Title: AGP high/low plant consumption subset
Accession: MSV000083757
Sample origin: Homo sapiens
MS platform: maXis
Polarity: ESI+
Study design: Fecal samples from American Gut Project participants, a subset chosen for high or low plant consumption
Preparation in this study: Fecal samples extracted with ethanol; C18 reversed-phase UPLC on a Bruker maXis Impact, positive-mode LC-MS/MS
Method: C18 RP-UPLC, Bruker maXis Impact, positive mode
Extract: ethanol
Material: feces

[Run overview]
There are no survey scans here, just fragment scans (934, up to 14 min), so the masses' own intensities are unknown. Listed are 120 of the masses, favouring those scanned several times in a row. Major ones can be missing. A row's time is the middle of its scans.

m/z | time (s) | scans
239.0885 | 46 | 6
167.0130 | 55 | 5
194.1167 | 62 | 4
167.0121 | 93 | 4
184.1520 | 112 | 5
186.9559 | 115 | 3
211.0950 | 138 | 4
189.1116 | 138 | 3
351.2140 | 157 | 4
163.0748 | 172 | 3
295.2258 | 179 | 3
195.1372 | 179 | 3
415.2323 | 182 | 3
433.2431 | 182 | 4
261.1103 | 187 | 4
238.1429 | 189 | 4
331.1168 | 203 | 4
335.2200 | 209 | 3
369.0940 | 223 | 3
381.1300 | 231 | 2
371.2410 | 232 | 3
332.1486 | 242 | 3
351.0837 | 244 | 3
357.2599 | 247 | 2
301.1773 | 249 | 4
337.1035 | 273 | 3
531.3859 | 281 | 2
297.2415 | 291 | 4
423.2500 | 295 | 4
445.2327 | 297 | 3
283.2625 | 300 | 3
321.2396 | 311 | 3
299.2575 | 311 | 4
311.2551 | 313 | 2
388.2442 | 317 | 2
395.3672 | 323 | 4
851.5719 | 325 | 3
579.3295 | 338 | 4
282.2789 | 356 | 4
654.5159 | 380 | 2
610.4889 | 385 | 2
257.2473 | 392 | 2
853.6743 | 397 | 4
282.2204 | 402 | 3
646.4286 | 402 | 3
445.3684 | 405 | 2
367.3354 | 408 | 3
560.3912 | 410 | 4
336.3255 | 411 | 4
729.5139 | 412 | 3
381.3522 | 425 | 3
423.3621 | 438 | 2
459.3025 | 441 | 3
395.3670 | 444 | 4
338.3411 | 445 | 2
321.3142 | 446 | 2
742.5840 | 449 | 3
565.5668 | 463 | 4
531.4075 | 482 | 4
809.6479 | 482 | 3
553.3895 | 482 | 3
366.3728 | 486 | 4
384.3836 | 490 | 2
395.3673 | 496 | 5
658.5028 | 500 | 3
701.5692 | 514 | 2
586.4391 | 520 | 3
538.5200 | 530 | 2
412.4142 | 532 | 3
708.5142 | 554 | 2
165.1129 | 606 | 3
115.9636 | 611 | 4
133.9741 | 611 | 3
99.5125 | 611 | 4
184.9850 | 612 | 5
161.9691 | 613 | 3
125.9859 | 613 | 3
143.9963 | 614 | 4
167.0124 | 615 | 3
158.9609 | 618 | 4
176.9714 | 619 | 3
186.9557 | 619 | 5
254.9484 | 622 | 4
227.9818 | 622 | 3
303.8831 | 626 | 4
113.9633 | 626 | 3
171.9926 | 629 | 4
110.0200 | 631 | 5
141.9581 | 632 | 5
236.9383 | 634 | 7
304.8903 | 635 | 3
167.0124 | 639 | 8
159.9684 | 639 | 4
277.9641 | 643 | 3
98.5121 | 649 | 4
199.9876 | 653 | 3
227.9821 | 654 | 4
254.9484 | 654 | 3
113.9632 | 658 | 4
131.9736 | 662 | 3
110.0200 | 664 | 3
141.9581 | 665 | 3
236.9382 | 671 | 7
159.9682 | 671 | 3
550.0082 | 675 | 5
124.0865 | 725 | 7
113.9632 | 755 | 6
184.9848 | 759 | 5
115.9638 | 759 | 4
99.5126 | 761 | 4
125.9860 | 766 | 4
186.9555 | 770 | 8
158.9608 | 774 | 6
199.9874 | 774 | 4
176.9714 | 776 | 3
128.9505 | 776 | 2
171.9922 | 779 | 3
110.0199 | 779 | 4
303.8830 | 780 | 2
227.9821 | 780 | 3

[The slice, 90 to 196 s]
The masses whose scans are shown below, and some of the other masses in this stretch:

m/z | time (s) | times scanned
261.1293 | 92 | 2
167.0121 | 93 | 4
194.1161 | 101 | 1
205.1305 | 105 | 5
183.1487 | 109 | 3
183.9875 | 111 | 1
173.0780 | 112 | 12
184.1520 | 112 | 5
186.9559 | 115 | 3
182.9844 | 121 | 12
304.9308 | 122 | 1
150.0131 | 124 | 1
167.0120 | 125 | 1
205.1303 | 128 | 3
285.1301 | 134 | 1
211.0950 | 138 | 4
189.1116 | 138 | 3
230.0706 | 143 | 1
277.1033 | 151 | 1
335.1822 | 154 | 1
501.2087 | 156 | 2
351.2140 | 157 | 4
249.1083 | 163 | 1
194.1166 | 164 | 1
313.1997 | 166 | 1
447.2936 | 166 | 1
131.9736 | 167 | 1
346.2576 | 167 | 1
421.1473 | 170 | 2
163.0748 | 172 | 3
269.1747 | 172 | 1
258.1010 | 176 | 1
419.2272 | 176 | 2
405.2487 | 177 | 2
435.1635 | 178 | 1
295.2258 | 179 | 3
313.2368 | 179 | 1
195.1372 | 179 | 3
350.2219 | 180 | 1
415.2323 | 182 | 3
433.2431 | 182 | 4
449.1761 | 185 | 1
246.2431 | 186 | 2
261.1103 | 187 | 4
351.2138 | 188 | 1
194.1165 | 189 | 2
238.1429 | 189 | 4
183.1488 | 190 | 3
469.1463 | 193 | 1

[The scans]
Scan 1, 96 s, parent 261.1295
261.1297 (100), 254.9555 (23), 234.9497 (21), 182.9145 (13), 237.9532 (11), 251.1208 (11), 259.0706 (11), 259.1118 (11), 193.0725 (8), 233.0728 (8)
Best ion formula, uncertain: C10H22NaO6+. This ion alone may not settle the call. Some main peaks are unassigned, so the spectrum may be mixed.

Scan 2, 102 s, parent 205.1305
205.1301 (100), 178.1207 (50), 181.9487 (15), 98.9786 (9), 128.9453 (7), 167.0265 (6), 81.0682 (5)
Ion C10H18N2NaO+, likely [M+Na]+ of C10H18N2O; structure open. This ion alone may not settle the call. (p = 0.83).
Annotated peaks: 178.1207: C9H17NNaO+ (HCN lost) | 205.1301: precursor

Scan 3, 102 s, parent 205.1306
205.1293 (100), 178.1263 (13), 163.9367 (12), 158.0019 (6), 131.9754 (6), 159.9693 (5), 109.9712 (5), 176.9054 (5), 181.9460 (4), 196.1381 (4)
Ion formula C10H18N2NaO+; adduct and structure open. This ion alone may not settle the call.

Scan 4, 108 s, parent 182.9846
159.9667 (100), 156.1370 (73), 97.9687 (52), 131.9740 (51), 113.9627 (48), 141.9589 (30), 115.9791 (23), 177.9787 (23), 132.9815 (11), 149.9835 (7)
Likely inorganic or metal-containing ion. (p = 0.80)

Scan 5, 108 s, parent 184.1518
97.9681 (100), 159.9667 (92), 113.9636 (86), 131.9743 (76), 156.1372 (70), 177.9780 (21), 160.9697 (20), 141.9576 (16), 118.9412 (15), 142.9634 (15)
Likely inorganic or metal-containing ion. (p = 0.80)

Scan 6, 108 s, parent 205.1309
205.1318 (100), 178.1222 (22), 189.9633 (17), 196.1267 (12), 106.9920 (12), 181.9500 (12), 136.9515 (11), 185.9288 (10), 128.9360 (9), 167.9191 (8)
Ion formula C10H18N2NaO+; adduct and structure open. This ion alone may not settle the call.

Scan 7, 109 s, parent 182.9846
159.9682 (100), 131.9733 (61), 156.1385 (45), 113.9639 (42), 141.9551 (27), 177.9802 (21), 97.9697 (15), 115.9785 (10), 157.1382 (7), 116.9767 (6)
Likely inorganic or metal-containing ion. (p = 0.80)

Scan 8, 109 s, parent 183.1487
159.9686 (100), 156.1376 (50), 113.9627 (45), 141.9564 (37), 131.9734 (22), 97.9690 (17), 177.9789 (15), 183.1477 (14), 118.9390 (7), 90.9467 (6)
Ion C10H19N2O+, likely [M+H]+ of C10H18N2O; structure open. Some main peaks are unassigned, so the spectrum may be mixed.

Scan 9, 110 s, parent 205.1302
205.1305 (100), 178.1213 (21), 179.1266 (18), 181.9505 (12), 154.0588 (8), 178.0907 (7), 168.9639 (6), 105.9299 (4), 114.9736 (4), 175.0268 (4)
Ion formula C10H18N2NaO+; adduct and structure open. This ion alone may not settle the call.

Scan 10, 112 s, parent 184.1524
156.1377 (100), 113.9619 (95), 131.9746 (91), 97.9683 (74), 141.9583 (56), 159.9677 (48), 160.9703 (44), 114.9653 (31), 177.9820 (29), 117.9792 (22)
Ion formula C10H19N2O+; adduct and structure open. The selected precursor is its M+1 isotope peak.

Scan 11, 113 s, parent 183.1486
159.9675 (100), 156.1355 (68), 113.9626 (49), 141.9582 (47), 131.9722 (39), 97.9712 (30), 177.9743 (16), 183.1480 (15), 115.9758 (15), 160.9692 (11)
Best ion formula, uncertain: C10H19N2O+. The call may need more than this one scan. Some main peaks are unassigned, so the spectrum may be mixed.

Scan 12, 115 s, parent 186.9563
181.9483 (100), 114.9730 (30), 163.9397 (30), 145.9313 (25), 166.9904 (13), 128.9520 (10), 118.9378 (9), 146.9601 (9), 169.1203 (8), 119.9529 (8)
Likely inorganic or metal-containing ion. (p = 0.80)

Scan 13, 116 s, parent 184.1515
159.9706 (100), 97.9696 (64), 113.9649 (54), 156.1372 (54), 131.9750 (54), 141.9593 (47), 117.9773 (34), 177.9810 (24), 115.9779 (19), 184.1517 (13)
Likely inorganic or metal-containing ion. (p = 0.80)

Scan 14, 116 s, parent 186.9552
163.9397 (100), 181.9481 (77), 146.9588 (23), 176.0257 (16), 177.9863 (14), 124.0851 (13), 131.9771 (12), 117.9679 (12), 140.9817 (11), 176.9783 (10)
Likely inorganic or metal-containing ion. (p = 0.65)

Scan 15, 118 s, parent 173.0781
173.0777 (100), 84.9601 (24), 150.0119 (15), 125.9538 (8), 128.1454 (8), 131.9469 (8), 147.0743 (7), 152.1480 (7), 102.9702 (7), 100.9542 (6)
Best ion formula, uncertain: C6H14NaO4+. The call may need more than this one scan.

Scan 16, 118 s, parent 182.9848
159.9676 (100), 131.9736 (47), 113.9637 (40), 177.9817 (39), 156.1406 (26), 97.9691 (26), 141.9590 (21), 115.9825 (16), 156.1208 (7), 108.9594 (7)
Likely inorganic or metal-containing ion. (p = 0.80)

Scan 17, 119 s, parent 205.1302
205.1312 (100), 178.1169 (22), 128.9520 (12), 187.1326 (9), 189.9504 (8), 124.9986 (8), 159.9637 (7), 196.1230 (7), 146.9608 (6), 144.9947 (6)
Best ion formula, uncertain: C10H18N2NaO+. This ion alone may not settle the call.

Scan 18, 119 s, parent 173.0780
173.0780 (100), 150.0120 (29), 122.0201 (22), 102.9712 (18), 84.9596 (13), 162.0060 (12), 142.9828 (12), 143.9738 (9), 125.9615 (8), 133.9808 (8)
Best ion formula, uncertain: C6H14NaO4+. The call may need more than this one scan.

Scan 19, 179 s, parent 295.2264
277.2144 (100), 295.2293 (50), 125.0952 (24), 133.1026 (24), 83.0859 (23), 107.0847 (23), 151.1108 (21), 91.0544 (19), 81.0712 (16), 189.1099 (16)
Losses from the precursor: H2O to 277.2144. Candidate ion formulas, none certain: C18H31O3+, score 0.95. Assuming C18H31O3+: peaks explained: 277.2144 C18H29O2+, 151.1108 C10H15O+, 125.0952 C8H13O+, 107.0847 C8H11+, 91.0544 C7H7+, 83.0859 C6H11+. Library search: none.

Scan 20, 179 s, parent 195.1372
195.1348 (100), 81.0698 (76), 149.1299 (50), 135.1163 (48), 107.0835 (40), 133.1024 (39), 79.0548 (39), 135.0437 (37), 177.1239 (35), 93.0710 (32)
Losses from the precursor: C2H4O2 to 135.1163. No confident formula. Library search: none.

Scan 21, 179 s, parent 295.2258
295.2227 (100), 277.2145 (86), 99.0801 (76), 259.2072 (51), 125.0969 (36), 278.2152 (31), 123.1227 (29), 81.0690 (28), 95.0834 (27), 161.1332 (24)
Losses from the precursor: H2O to 277.2145. No confident formula. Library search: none.

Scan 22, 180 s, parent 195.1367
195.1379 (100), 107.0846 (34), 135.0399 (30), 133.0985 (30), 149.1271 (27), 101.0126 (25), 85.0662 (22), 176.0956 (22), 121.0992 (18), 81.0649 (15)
Ion formula C12H19O2+; adduct and structure open. A better scan would help confirm this.

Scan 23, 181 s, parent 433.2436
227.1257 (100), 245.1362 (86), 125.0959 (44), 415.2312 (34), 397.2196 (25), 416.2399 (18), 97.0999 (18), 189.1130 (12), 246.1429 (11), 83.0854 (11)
Ion formula C21H37O9+; adduct and structure open. A better scan would help confirm this.

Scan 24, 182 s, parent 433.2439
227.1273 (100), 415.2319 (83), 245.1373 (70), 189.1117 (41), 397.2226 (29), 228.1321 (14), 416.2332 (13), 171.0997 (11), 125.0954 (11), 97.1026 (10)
Best ion formula, uncertain: C21H37O9+.
Annotated peaks: 125.0954: C8H13O+ | 189.1117: C9H17O4+ | 227.1273: C12H19O4+ | 245.1373: C12H21O5+ | 397.2226: C21H33O7+ (2 H2O lost) | 415.2319: C21H35O8+ (H2O lost)

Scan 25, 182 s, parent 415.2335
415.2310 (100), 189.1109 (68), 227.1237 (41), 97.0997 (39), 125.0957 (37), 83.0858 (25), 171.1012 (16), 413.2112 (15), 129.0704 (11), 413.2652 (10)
Best ion formula, uncertain: C21H35O8+. This ion alone may not settle the call.

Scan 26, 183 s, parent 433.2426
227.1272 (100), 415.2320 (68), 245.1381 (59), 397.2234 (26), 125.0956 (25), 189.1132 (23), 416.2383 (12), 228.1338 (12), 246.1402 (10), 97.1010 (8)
Best ion formula, uncertain: C21H37O9+.
Annotated peaks: 97.1010: C7H13+ | 125.0956: C8H13O+ | 227.1272: C12H19O4+ | 245.1381: C12H21O5+ | 397.2234: C21H33O7+ (2 H2O lost) | 415.2320: C21H35O8+ (H2O lost) | 416.2383: C21H36O8+•

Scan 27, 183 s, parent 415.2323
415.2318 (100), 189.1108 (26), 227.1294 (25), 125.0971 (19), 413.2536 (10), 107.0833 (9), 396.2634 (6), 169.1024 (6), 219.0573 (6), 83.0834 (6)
Ion formula C21H35O8+; adduct and structure open. This ion alone may not settle the call.

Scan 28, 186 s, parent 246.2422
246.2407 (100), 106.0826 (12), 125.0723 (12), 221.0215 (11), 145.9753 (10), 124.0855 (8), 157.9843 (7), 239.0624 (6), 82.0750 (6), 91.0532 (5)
Ion formula C14H32NO2+; adduct and structure open. A better scan would help confirm this.

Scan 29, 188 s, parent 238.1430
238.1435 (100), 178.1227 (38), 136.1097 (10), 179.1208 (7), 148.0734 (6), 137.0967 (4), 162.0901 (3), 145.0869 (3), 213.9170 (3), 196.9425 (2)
Ion C13H20NO3+, likely [M+H]+ of C13H19NO3; structure open. A better scan would help confirm this. (p = 0.83).
Annotated peaks: 137.0967: C9H13O+ | 162.0901: C10H12NO+ (C3H8O2 lost) | 178.1227: C11H16NO+ (C2H4O2 lost) | 238.1435: precursor

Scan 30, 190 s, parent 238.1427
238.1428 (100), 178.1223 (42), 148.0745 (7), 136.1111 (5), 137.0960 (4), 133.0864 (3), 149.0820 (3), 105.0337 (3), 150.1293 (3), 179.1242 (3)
Ion C13H20NO3+, likely [M+H]+ of C13H19NO3; structure open. (p = 0.71).
Annotated peaks: 105.0337: C7H5O+ | 136.1111: C9H14N+ | 137.0960: C9H13O+ | 148.0745: C9H10NO+ (C4H10O2 lost) | 178.1223: C11H16NO+ (C2H4O2 lost) | 238.1428: precursor

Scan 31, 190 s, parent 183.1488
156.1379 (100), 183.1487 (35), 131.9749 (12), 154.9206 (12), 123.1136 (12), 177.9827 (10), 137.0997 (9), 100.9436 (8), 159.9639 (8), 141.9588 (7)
Best ion formula, uncertain: C10H19N2O+. (p = 0.61).
Annotated peaks: 156.1379: C9H18NO+ (HCN lost) | 183.1487: precursor

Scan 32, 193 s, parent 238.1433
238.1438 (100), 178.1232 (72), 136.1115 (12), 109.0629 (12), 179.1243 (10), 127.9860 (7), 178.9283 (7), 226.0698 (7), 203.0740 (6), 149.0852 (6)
Best ion formula, uncertain: C13H20NO3+. (p = 0.87).
Annotated peaks: 136.1115: C9H14N+ | 178.1232: C11H16NO+ (C2H4O2 lost) | 238.1438: precursor

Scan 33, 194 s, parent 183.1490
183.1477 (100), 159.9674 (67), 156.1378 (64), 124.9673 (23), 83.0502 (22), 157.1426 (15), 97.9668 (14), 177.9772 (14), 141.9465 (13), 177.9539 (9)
Ion formula C10H19N2O+; adduct and structure open. A better scan would help confirm this.

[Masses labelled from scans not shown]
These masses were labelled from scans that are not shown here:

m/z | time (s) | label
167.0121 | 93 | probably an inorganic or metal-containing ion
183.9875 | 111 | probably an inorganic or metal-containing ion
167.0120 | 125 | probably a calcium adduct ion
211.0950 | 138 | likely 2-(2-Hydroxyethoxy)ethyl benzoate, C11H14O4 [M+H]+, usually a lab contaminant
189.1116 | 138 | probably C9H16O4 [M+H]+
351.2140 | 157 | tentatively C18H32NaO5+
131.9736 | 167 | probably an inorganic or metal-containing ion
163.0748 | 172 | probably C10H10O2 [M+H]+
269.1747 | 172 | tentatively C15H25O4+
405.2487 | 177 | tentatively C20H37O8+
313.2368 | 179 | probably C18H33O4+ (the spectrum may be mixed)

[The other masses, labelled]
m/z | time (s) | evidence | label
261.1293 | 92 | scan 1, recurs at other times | tentatively C10H22NaO6+ (the spectrum may be mixed) (perhaps background, or a peak's tail)
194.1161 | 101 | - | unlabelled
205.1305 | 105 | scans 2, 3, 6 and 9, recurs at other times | probably C10H18N2O [M+Na]+ (perhaps background, or a peak's tail)
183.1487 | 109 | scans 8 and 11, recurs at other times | probably C10H18N2O [M+H]+ (the spectrum may be mixed) (perhaps background, or a peak's tail)
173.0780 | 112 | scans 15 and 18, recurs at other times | tentatively C6H14NaO4+ (perhaps background, or a peak's tail)
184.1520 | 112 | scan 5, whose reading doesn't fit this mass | unlabelled
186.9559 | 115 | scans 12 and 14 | probably an inorganic or metal-containing ion
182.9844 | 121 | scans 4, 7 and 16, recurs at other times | probably an inorganic or metal-containing ion (perhaps background, or a peak's tail)
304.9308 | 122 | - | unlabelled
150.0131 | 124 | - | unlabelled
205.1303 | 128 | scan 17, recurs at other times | tentatively C10H18N2NaO+ (perhaps background, or a peak's tail)
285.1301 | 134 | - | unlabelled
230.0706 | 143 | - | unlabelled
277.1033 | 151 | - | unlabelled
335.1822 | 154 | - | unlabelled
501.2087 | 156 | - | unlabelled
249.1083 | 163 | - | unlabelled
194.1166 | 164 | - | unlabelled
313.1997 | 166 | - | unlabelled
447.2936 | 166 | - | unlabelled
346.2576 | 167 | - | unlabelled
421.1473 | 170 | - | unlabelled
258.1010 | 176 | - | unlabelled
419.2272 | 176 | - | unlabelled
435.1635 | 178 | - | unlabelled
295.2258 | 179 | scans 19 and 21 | unlabelled
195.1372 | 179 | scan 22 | probably C12H19O2+
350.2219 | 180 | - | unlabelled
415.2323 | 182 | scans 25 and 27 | tentatively C21H35O8+
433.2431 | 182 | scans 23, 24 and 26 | probably C21H37O9+
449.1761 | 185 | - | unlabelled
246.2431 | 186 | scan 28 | probably C14H32NO2+
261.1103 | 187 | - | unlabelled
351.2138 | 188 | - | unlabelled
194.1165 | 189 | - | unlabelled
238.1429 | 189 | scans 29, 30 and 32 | probably C13H19NO3 [M+H]+
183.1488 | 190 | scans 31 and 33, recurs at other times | tentatively C10H19N2O+ (perhaps background, or a peak's tail)
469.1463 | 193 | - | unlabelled